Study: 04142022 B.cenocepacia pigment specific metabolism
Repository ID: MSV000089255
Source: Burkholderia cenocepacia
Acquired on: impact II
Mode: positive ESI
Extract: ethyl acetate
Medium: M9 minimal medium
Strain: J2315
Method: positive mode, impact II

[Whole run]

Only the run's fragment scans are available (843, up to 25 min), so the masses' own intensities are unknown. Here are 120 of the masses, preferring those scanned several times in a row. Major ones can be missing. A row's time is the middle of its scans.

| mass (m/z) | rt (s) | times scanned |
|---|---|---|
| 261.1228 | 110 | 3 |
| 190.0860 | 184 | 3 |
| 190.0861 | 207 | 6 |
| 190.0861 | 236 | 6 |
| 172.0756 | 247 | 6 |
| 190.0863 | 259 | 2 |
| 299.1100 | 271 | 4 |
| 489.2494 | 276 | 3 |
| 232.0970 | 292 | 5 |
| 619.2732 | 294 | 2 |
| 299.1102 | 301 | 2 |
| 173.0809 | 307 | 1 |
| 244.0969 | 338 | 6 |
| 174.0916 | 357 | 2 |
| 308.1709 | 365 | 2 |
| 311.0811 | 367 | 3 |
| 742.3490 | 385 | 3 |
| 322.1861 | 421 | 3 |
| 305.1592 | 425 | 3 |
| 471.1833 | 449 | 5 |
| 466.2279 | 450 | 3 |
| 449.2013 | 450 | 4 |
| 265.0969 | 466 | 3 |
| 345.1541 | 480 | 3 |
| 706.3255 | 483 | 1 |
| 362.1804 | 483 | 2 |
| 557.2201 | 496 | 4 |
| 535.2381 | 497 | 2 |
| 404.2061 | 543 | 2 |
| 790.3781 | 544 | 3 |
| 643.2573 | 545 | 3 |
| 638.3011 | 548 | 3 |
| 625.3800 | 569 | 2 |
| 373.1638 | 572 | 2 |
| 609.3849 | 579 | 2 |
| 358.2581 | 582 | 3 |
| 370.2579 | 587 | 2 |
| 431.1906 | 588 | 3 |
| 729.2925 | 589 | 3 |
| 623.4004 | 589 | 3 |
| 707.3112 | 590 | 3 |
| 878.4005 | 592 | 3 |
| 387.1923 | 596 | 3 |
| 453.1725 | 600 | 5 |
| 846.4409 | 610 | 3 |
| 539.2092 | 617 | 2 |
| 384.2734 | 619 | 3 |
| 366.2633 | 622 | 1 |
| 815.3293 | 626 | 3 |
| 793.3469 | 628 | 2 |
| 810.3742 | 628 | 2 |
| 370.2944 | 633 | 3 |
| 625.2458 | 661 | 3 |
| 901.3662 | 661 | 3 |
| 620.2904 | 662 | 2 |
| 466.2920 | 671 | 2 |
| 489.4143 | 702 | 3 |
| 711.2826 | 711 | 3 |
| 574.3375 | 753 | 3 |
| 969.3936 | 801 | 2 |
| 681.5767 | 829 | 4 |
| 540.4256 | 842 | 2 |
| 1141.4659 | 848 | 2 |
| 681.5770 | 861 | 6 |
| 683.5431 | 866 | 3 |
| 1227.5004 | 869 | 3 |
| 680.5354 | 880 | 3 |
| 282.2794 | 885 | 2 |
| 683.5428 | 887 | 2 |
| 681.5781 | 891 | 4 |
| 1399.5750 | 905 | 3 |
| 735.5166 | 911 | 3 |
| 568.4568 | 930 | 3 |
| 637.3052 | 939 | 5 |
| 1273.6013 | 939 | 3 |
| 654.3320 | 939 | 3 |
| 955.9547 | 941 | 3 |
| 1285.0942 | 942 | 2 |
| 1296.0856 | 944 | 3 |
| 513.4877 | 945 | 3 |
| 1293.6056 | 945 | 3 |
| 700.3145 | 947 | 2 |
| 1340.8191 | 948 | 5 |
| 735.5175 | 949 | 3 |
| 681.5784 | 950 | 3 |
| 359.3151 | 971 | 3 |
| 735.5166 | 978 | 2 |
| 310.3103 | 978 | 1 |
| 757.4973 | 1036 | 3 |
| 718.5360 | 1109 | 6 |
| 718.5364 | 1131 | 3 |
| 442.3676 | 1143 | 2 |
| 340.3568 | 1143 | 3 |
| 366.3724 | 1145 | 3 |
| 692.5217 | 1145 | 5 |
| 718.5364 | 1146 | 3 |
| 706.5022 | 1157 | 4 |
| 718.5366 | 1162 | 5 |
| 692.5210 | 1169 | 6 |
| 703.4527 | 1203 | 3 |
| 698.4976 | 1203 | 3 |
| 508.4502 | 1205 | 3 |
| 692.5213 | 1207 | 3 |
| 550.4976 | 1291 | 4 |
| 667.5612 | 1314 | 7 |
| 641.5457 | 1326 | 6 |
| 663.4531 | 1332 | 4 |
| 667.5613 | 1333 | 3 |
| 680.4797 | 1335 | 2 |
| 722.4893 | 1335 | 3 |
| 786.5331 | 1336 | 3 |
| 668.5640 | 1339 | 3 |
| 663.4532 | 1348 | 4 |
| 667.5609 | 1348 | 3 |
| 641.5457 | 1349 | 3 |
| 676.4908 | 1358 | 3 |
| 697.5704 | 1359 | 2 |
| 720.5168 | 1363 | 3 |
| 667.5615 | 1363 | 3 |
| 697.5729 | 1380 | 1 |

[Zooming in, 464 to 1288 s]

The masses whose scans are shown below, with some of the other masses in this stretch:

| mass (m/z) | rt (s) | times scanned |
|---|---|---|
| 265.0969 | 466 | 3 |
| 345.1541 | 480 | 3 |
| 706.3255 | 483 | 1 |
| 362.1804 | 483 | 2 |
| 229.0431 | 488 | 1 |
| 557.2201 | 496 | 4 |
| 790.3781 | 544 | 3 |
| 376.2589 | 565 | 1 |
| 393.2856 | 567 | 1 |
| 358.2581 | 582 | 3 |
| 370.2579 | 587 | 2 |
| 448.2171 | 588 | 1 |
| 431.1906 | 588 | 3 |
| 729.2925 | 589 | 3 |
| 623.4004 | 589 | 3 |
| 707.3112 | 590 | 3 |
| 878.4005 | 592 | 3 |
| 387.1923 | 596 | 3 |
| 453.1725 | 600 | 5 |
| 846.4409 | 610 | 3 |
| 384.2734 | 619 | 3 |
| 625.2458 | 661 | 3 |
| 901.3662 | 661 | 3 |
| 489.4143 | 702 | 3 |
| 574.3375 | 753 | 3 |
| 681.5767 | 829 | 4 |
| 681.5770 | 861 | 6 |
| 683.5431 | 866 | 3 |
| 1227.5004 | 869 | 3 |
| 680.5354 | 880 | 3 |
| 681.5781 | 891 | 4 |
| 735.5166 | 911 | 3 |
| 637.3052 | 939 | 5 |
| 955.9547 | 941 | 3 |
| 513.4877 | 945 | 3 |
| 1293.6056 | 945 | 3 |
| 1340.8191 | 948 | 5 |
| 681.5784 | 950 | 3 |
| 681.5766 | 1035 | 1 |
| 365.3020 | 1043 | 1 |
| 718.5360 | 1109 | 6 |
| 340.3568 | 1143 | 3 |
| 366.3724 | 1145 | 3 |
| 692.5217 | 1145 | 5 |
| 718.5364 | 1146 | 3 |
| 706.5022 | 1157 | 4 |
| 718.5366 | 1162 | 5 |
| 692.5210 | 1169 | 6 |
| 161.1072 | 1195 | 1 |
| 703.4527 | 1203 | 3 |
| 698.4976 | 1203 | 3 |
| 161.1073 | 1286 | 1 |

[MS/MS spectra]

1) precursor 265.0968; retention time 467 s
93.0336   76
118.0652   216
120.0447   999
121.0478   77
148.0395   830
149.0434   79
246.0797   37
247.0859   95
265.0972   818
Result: Likely formula C16H12N2O2 ([M+H]+, ion C16H13N2O2+).
Chance of each structure for C16H12N2O2 [M+H]+:
- O=C1Nc2ccccc2C(=O)N2c3ccccc3CC12: 0.45
- 2-hydroxy-2-(1H-indol-3-yl)-1H-indol-3-one, O=C1c2ccccc2NC1(O)c1c[nH]c2ccccc12: 0.04
- other: 0.51

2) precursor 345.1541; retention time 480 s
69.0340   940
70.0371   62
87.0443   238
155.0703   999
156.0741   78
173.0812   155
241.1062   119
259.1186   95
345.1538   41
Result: The ion is C16H25O8+.

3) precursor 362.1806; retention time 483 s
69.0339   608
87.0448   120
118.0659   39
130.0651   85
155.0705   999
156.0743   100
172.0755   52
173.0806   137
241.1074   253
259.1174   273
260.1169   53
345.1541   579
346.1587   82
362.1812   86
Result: The ion is C16H28NO8+.

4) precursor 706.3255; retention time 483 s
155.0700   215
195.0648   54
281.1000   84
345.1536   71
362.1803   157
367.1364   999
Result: Ranked ion formulas (unconfirmed): C30H53NNaO16+ 0.68. Top candidate: [M+Na]+ of C30H53NO16.

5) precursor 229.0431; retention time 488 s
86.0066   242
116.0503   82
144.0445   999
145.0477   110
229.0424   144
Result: Likely formula C12H8N2OS ([M+H]+, ion C12H9N2OS+). Class: Indoles and derivatives.

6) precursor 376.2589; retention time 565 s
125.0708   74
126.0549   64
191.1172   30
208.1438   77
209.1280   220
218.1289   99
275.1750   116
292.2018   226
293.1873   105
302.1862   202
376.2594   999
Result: The ion is C21H34N3O3+. Class: Benzene and substituted derivatives.

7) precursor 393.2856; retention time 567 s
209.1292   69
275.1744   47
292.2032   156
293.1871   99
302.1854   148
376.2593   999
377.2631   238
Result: Fragments: 376.2593 C21H34N3O3+, 293.1871 C16H25N2O3+, 292.2032 C16H26N3O2+, 209.1292 C11H17N2O2+. Tentatively CC(C)(C)C(=O)Nc1cc(NC(=O)C(C)(C)C)cc(NC(=O)C(C)(C)C)c1 (C21H33N3O3, [M+NH4]+). Class: Benzene and substituted derivatives.
Chance of each structure for C21H33N3O3 [M+NH4]+:
- CC(C)(C)C(=O)Nc1cc(NC(=O)C(C)(C)C)cc(NC(=O)C(C)(C)C)c1: 0.67
- N-[3,5-bis(2-methylbutanoylamino)phenyl]-2-methylbutanamide, CCC(C)C(=O)Nc1cc(NC(=O)C(C)CC)cc(NC(=O)C(C)CC)c1: 0.05
- other: 0.28

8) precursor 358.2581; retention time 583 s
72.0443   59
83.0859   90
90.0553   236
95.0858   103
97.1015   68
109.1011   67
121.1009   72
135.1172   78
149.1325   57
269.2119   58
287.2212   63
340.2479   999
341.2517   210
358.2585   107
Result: Likely formula C19H35NO5 ([M+H]+, ion C19H36NO5+).
Chance of each structure for C19H35NO5 [M+H]+:
- O=C(O)CCCCCCCCCCCCCCC(=O)NCCC(=O)O (in silico): 0.17
- other: 0.83

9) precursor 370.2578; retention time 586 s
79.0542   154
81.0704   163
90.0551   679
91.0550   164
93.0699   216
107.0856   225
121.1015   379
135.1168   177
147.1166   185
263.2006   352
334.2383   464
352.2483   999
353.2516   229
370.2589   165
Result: The ion is C20H36NO5+.

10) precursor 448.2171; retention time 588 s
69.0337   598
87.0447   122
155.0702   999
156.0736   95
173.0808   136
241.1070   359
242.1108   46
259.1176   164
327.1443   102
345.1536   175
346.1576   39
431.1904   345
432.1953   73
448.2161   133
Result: The ion is C20H34NO10+. Class: Carboxylic acids and derivatives.

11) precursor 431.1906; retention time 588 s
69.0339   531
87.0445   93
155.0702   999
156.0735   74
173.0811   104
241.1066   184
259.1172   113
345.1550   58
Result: Assigned product ions: 155.0702 C8H11O3+, 69.0339 C4H5O+. Tentatively CC1CC(=O)OC(C)CC(=O)OC(C)CC(=O)OC(C)CC(=O)OC(C)CC(=O)O1 (C20H30O10, [M+H]+). Class: Carboxylic acids and derivatives.
Chance of each structure for C20H30O10 [M+H]+:
- CC1CC(=O)OC(C)CC(=O)OC(C)CC(=O)OC(C)CC(=O)OC(C)CC(=O)O1: 0.56
- other: 0.44

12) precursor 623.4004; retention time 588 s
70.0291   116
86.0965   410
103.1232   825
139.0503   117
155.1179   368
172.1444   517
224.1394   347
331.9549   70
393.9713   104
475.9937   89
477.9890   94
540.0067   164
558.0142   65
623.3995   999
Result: Ranked ion formulas (unconfirmed): C32H55N4O8+ 0.10. Low-mass fragments fit 172.1444 C8H18N3O+, 139.0503 C6H7N2O2+, 103.1232 C5H15N2+, 86.0965 C5H12N+, 70.0291 C3H4NO+.

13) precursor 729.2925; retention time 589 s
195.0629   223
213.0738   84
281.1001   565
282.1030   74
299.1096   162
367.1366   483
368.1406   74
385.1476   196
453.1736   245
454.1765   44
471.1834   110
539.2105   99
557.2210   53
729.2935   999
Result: Fragment formulas: 453.1736 C20H30NaO10+, 367.1366 C16H24NaO8+, 281.1001 C12H18NaO6+, 195.0629 C8H12NaO4+. Likely formula C32H50O17 ([M+Na]+, ion C32H50NaO17+). Class: Carboxylic acids and derivatives.
Chance of each structure for C32H50O17 [M+Na]+:
- CC(O)CC(=O)OC(C)CC(=O)OC(C)CC(=O)OC(C)CC(=O)OC(C)CC(=O)OC(C)CC(=O)OC(C)CC(=O)OC(C)CC(=O)O (in silico): 0.23
- other: 0.77

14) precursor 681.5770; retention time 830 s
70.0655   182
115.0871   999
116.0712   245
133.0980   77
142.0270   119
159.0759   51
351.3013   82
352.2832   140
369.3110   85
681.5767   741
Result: Tentatively CCCCCCCCCCCCCC(CC(=O)NC(CCCN)C(=O)O)OC(=O)CC(O)CCCCCCCC1CC1CCCCCC or a related isomer (C40H76N2O6, [M+H]+). Class: Carboxylic acids and derivatives.

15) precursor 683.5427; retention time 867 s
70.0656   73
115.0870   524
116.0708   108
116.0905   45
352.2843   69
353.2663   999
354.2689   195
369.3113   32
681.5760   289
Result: The ion is C38H76NaO8+. This scan alone may not settle the call.

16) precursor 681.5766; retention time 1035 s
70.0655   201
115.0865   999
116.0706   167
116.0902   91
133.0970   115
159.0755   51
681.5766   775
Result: Tentatively CCCCCCCCCCCCCC(CC(=O)NC(CCCN)C(=O)O)OC(=O)CC(O)CCCCCCCC1CC1CCCCCC or a related isomer (C40H76N2O6, [M+H]+). Class: Carboxylic acids and derivatives.

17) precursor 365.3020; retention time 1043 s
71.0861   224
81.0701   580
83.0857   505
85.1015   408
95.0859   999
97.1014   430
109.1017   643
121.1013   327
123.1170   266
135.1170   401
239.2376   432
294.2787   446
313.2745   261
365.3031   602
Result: Ranked ion formulas (unconfirmed): C21H42NaO3+ 0.11. Low-mass fragments fit 109.1017 C8H13+, 97.1014 C7H13+, 95.0859 C7H11+, 83.0857 C6H11+, 81.0701 C6H9+.

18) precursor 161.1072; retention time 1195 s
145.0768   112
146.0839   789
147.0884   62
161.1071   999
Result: Likely formula C10H12N2 ([M+H]+, ion C10H13N2+).

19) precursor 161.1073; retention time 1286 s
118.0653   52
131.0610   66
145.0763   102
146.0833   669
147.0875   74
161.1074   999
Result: Best ion formula, uncertain: C10H13N2+. This spectrum alone may not be enough to confirm it.

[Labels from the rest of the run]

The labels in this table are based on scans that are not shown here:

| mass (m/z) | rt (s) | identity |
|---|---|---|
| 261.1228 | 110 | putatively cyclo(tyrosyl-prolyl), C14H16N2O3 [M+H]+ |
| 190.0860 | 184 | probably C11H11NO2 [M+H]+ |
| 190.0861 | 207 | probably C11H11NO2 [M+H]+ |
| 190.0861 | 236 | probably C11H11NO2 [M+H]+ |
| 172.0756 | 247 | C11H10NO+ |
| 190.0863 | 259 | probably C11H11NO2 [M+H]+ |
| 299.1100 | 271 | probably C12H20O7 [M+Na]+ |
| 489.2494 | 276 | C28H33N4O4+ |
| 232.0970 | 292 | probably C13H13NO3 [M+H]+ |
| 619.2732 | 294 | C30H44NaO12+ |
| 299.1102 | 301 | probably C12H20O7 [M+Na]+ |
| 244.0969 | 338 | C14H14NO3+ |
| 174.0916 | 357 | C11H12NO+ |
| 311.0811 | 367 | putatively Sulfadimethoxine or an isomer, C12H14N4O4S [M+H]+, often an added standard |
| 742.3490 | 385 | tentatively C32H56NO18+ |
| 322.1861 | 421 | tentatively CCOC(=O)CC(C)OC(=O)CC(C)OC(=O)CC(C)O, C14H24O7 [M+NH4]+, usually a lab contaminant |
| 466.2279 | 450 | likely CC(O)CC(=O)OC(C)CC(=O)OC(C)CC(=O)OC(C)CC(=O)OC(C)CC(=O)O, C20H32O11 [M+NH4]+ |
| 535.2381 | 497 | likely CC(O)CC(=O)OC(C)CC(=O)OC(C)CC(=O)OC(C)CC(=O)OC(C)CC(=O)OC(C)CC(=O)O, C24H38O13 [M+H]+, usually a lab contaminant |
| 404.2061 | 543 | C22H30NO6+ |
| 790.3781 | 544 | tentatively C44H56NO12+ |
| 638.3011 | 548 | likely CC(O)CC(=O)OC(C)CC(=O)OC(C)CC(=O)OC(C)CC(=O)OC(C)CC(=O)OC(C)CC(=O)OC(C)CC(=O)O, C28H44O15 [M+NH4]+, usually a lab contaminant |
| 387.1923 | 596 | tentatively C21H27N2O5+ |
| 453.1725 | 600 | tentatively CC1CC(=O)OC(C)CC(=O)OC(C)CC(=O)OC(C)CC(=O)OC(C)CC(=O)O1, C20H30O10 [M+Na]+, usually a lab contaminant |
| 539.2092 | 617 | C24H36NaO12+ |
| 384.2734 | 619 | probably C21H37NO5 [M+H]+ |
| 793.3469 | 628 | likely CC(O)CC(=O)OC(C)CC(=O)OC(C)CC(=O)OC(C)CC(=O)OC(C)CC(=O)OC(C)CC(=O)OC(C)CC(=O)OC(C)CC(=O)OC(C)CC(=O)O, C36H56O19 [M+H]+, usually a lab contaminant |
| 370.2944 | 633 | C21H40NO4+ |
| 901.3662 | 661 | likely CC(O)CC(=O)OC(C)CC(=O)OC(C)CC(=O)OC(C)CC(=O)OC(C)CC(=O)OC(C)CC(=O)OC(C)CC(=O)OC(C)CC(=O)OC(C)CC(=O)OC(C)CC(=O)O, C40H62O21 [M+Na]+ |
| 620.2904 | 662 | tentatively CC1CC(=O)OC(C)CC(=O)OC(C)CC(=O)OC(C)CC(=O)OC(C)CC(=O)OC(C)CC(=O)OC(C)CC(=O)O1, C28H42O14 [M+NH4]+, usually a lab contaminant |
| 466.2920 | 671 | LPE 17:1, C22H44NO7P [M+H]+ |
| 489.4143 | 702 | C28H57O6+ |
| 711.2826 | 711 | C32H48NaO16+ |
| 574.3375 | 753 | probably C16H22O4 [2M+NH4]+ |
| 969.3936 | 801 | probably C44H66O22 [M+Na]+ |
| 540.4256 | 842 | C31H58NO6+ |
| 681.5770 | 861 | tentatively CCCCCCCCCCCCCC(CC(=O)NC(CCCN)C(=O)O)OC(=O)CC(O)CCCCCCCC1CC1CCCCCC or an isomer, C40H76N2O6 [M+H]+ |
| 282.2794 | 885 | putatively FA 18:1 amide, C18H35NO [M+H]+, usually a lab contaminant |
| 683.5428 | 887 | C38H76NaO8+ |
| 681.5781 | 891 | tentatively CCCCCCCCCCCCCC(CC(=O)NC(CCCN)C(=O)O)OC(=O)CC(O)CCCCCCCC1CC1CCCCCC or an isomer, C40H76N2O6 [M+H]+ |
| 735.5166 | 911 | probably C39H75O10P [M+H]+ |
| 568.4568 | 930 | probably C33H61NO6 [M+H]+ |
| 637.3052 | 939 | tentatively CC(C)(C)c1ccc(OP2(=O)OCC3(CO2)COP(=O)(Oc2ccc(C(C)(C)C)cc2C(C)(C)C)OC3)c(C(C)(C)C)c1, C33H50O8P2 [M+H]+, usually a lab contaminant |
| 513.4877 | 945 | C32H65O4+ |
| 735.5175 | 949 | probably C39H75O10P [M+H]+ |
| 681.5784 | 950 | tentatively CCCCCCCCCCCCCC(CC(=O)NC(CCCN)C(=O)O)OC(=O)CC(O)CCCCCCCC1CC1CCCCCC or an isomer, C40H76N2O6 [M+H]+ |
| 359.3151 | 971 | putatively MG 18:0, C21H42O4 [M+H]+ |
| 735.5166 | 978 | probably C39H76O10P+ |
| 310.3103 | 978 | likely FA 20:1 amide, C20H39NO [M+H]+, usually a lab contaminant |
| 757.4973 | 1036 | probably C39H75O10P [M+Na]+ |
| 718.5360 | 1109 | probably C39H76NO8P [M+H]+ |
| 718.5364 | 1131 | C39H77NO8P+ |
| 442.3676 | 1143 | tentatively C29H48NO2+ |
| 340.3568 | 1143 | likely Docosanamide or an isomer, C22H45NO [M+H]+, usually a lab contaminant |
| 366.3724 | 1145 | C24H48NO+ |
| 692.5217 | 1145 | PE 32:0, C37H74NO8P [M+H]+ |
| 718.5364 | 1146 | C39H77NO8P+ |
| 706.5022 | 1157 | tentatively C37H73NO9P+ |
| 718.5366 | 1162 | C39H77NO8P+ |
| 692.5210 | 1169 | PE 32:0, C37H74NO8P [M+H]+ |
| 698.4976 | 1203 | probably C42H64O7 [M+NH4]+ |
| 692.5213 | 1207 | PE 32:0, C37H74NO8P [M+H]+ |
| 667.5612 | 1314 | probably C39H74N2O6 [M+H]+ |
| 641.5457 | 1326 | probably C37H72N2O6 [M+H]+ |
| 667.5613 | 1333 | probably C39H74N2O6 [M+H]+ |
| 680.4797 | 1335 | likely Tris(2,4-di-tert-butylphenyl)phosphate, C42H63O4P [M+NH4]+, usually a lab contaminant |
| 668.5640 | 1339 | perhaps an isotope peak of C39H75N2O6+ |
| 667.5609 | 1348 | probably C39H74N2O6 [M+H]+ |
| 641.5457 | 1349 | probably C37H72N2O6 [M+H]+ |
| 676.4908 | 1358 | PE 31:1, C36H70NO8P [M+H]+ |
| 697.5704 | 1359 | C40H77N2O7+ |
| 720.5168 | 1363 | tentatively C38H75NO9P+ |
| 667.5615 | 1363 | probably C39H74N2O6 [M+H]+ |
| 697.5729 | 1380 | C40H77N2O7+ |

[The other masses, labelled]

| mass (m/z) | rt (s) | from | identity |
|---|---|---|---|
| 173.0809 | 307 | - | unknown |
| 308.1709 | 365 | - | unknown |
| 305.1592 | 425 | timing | probably [M+H]+ of the molecule that gives 322.1861 (tentatively CCOC(=O)CC(C)OC(=O)CC(C)OC(=O)CC(C)O), usually a lab contaminant |
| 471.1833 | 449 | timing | probably [M+Na]+ of the molecule that gives 466.2279 (C20H32O11) |
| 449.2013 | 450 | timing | probably [M+H]+ of the molecule that gives 466.2279 (C20H32O11) |
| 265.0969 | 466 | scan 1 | probably C16H12N2O2 [M+H]+ |
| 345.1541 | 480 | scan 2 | C16H25O8+ |
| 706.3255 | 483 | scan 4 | unknown |
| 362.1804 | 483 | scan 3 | C16H28NO8+ |
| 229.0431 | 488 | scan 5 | probably C12H8N2OS [M+H]+ |
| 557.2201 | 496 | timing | probably [M+Na]+ of the molecule that gives 535.2381 (C24H38O13), usually a lab contaminant |
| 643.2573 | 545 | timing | probably [M+Na]+ of the molecule that gives 638.3011 (C28H44O15), usually a lab contaminant |
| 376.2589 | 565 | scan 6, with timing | probably [M+H]+ of the molecule that gives 393.2856 (C21H33N3O3), usually a lab contaminant |
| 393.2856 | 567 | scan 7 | tentatively CC(C)(C)C(=O)Nc1cc(NC(=O)C(C)(C)C)cc(NC(=O)C(C)(C)C)c1, C21H33N3O3 [M+NH4]+, usually a lab contaminant |
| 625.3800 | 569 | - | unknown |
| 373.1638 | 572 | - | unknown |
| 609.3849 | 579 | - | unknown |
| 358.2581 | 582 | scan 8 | probably C19H35NO5 [M+H]+ |
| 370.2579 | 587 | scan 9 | C20H36NO5+ |
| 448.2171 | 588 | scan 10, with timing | probably [M+NH4]+ of the molecule that gives 431.1906 (C20H30O10), usually a lab contaminant |
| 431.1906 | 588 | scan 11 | tentatively CC1CC(=O)OC(C)CC(=O)OC(C)CC(=O)OC(C)CC(=O)OC(C)CC(=O)O1, C20H30O10 [M+H]+, usually a lab contaminant |
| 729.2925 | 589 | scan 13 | probably C32H50O17 [M+Na]+ |
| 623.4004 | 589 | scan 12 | unknown |
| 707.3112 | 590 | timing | probably [M+H]+ of the molecule that gives 729.2925 (C32H50O17) |
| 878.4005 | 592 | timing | probably [2M+NH4]+ of the molecule that gives 431.1906 (C20H30O10), usually a lab contaminant |
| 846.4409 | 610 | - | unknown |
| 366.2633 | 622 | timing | probably [M+H-H2O]+ of the molecule that gives 384.2734 (C21H37NO5) |
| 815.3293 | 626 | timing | probably [M+Na]+ of the molecule that gives 793.3469 (C36H56O19), usually a lab contaminant |
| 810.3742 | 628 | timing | probably [M+NH4]+ of the molecule that gives 793.3469 (C36H56O19), usually a lab contaminant |
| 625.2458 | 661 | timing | probably [M+Na]+ of the molecule that gives 620.2904 (C28H42O14), usually a lab contaminant |
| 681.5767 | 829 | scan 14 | tentatively CCCCCCCCCCCCCC(CC(=O)NC(CCCN)C(=O)O)OC(=O)CC(O)CCCCCCCC1CC1CCCCCC or an isomer, C40H76N2O6 [M+H]+ |
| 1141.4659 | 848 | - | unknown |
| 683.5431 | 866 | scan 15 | probably C38H76NaO8+ |
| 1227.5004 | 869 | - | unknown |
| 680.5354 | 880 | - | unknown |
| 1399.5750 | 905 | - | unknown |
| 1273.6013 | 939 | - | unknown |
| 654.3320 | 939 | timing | probably [M+NH4]+ of the molecule that gives 637.3052 (C33H50O8P2), usually a lab contaminant |
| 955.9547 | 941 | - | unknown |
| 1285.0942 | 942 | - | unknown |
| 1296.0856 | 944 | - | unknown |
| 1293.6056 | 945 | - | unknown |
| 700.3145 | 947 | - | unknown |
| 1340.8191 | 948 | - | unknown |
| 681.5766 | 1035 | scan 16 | tentatively CCCCCCCCCCCCCC(CC(=O)NC(CCCN)C(=O)O)OC(=O)CC(O)CCCCCCCC1CC1CCCCCC or an isomer, C40H76N2O6 [M+H]+ |
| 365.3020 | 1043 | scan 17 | unknown |
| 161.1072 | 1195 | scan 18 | probably C10H12N2 [M+H]+ |
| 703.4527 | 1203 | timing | probably [M+Na]+ of the molecule that gives 698.4976 (C42H64O7) |
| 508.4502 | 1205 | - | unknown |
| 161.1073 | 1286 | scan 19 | tentatively C10H13N2+ |
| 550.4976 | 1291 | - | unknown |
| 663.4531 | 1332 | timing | probably [M+H]+ of the molecule that gives 680.4797 (likely Tris(2,4-di-tert-butylphenyl)phosphate), usually a lab contaminant |
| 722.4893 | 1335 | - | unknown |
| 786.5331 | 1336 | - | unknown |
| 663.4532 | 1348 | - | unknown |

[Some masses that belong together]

- At 421 s, 2 masses probably come from one molecule, tentatively CCOC(=O)CC(C)OC(=O)CC(C)OC(=O)CC(C)O (C14H24O7), usually a lab contaminant: 322.1861 [M+NH4]+ and 305.1592 [M+H]+.
- At 450 s, 3 masses probably come from one molecule, likely CC(O)CC(=O)OC(C)CC(=O)OC(C)CC(=O)OC(C)CC(=O)OC(C)CC(=O)O (C20H32O11): 466.2279 [M+NH4]+, 449.2013 [M+H]+ and 471.1833 [M+Na]+.
- At 497 s, 2 masses probably come from one molecule, likely CC(O)CC(=O)OC(C)CC(=O)OC(C)CC(=O)OC(C)CC(=O)OC(C)CC(=O)OC(C)CC(=O)O (C24H38O13), usually a lab contaminant: 535.2381 [M+H]+ and 557.2201 [M+Na]+.
- At 548 s, 2 masses probably come from one molecule, likely CC(O)CC(=O)OC(C)CC(=O)OC(C)CC(=O)OC(C)CC(=O)OC(C)CC(=O)OC(C)CC(=O)OC(C)CC(=O)O (C28H44O15), usually a lab contaminant: 638.3011 [M+NH4]+ and 643.2573 [M+Na]+.
- At 567 s, 2 masses probably come from one molecule, tentatively CC(C)(C)C(=O)Nc1cc(NC(=O)C(C)(C)C)cc(NC(=O)C(C)(C)C)c1 (C21H33N3O3), usually a lab contaminant: 393.2856 [M+NH4]+ and 376.2589 [M+H]+.
- At 588 s, 3 masses probably come from one molecule, tentatively CC1CC(=O)OC(C)CC(=O)OC(C)CC(=O)OC(C)CC(=O)OC(C)CC(=O)O1 (C20H30O10), usually a lab contaminant: 431.1906 [M+H]+, 448.2171 [M+NH4]+ and 878.4005 [2M+NH4]+.
- At 589 s, 2 masses probably come from one molecule, C32H50O17: 729.2925 [M+Na]+ and 707.3112 [M+H]+.
- At 619 s, 2 masses probably come from one molecule, C21H37NO5: 384.2734 [M+H]+ and 366.2633 [M+H-H2O]+.
- At 628 s, 3 masses probably come from one molecule, likely CC(O)CC(=O)OC(C)CC(=O)OC(C)CC(=O)OC(C)CC(=O)OC(C)CC(=O)OC(C)CC(=O)OC(C)CC(=O)OC(C)CC(=O)OC(C)CC(=O)O (C36H56O19), usually a lab contaminant: 793.3469 [M+H]+, 815.3293 [M+Na]+ and 810.3742 [M+NH4]+.
- At 662 s, 2 masses probably come from one molecule, tentatively CC1CC(=O)OC(C)CC(=O)OC(C)CC(=O)OC(C)CC(=O)OC(C)CC(=O)OC(C)CC(=O)OC(C)CC(=O)O1 (C28H42O14), usually a lab contaminant: 620.2904 [M+NH4]+ and 625.2458 [M+Na]+.
- At 939 s, 2 masses probably come from one molecule, tentatively CC(C)(C)c1ccc(OP2(=O)OCC3(CO2)COP(=O)(Oc2ccc(C(C)(C)C)cc2C(C)(C)C)OC3)c(C(C)(C)C)c1 (C33H50O8P2), usually a lab contaminant: 637.3052 [M+H]+ and 654.3320 [M+NH4]+.
- At 1203 s, 2 masses probably come from one molecule, C42H64O7: 698.4976 [M+NH4]+ and 703.4527 [M+Na]+.
- At 1335 s, 2 masses probably come from one molecule, likely Tris(2,4-di-tert-butylphenyl)phosphate (C42H63O4P), usually a lab contaminant: 680.4797 [M+NH4]+ and 663.4531 [M+H]+.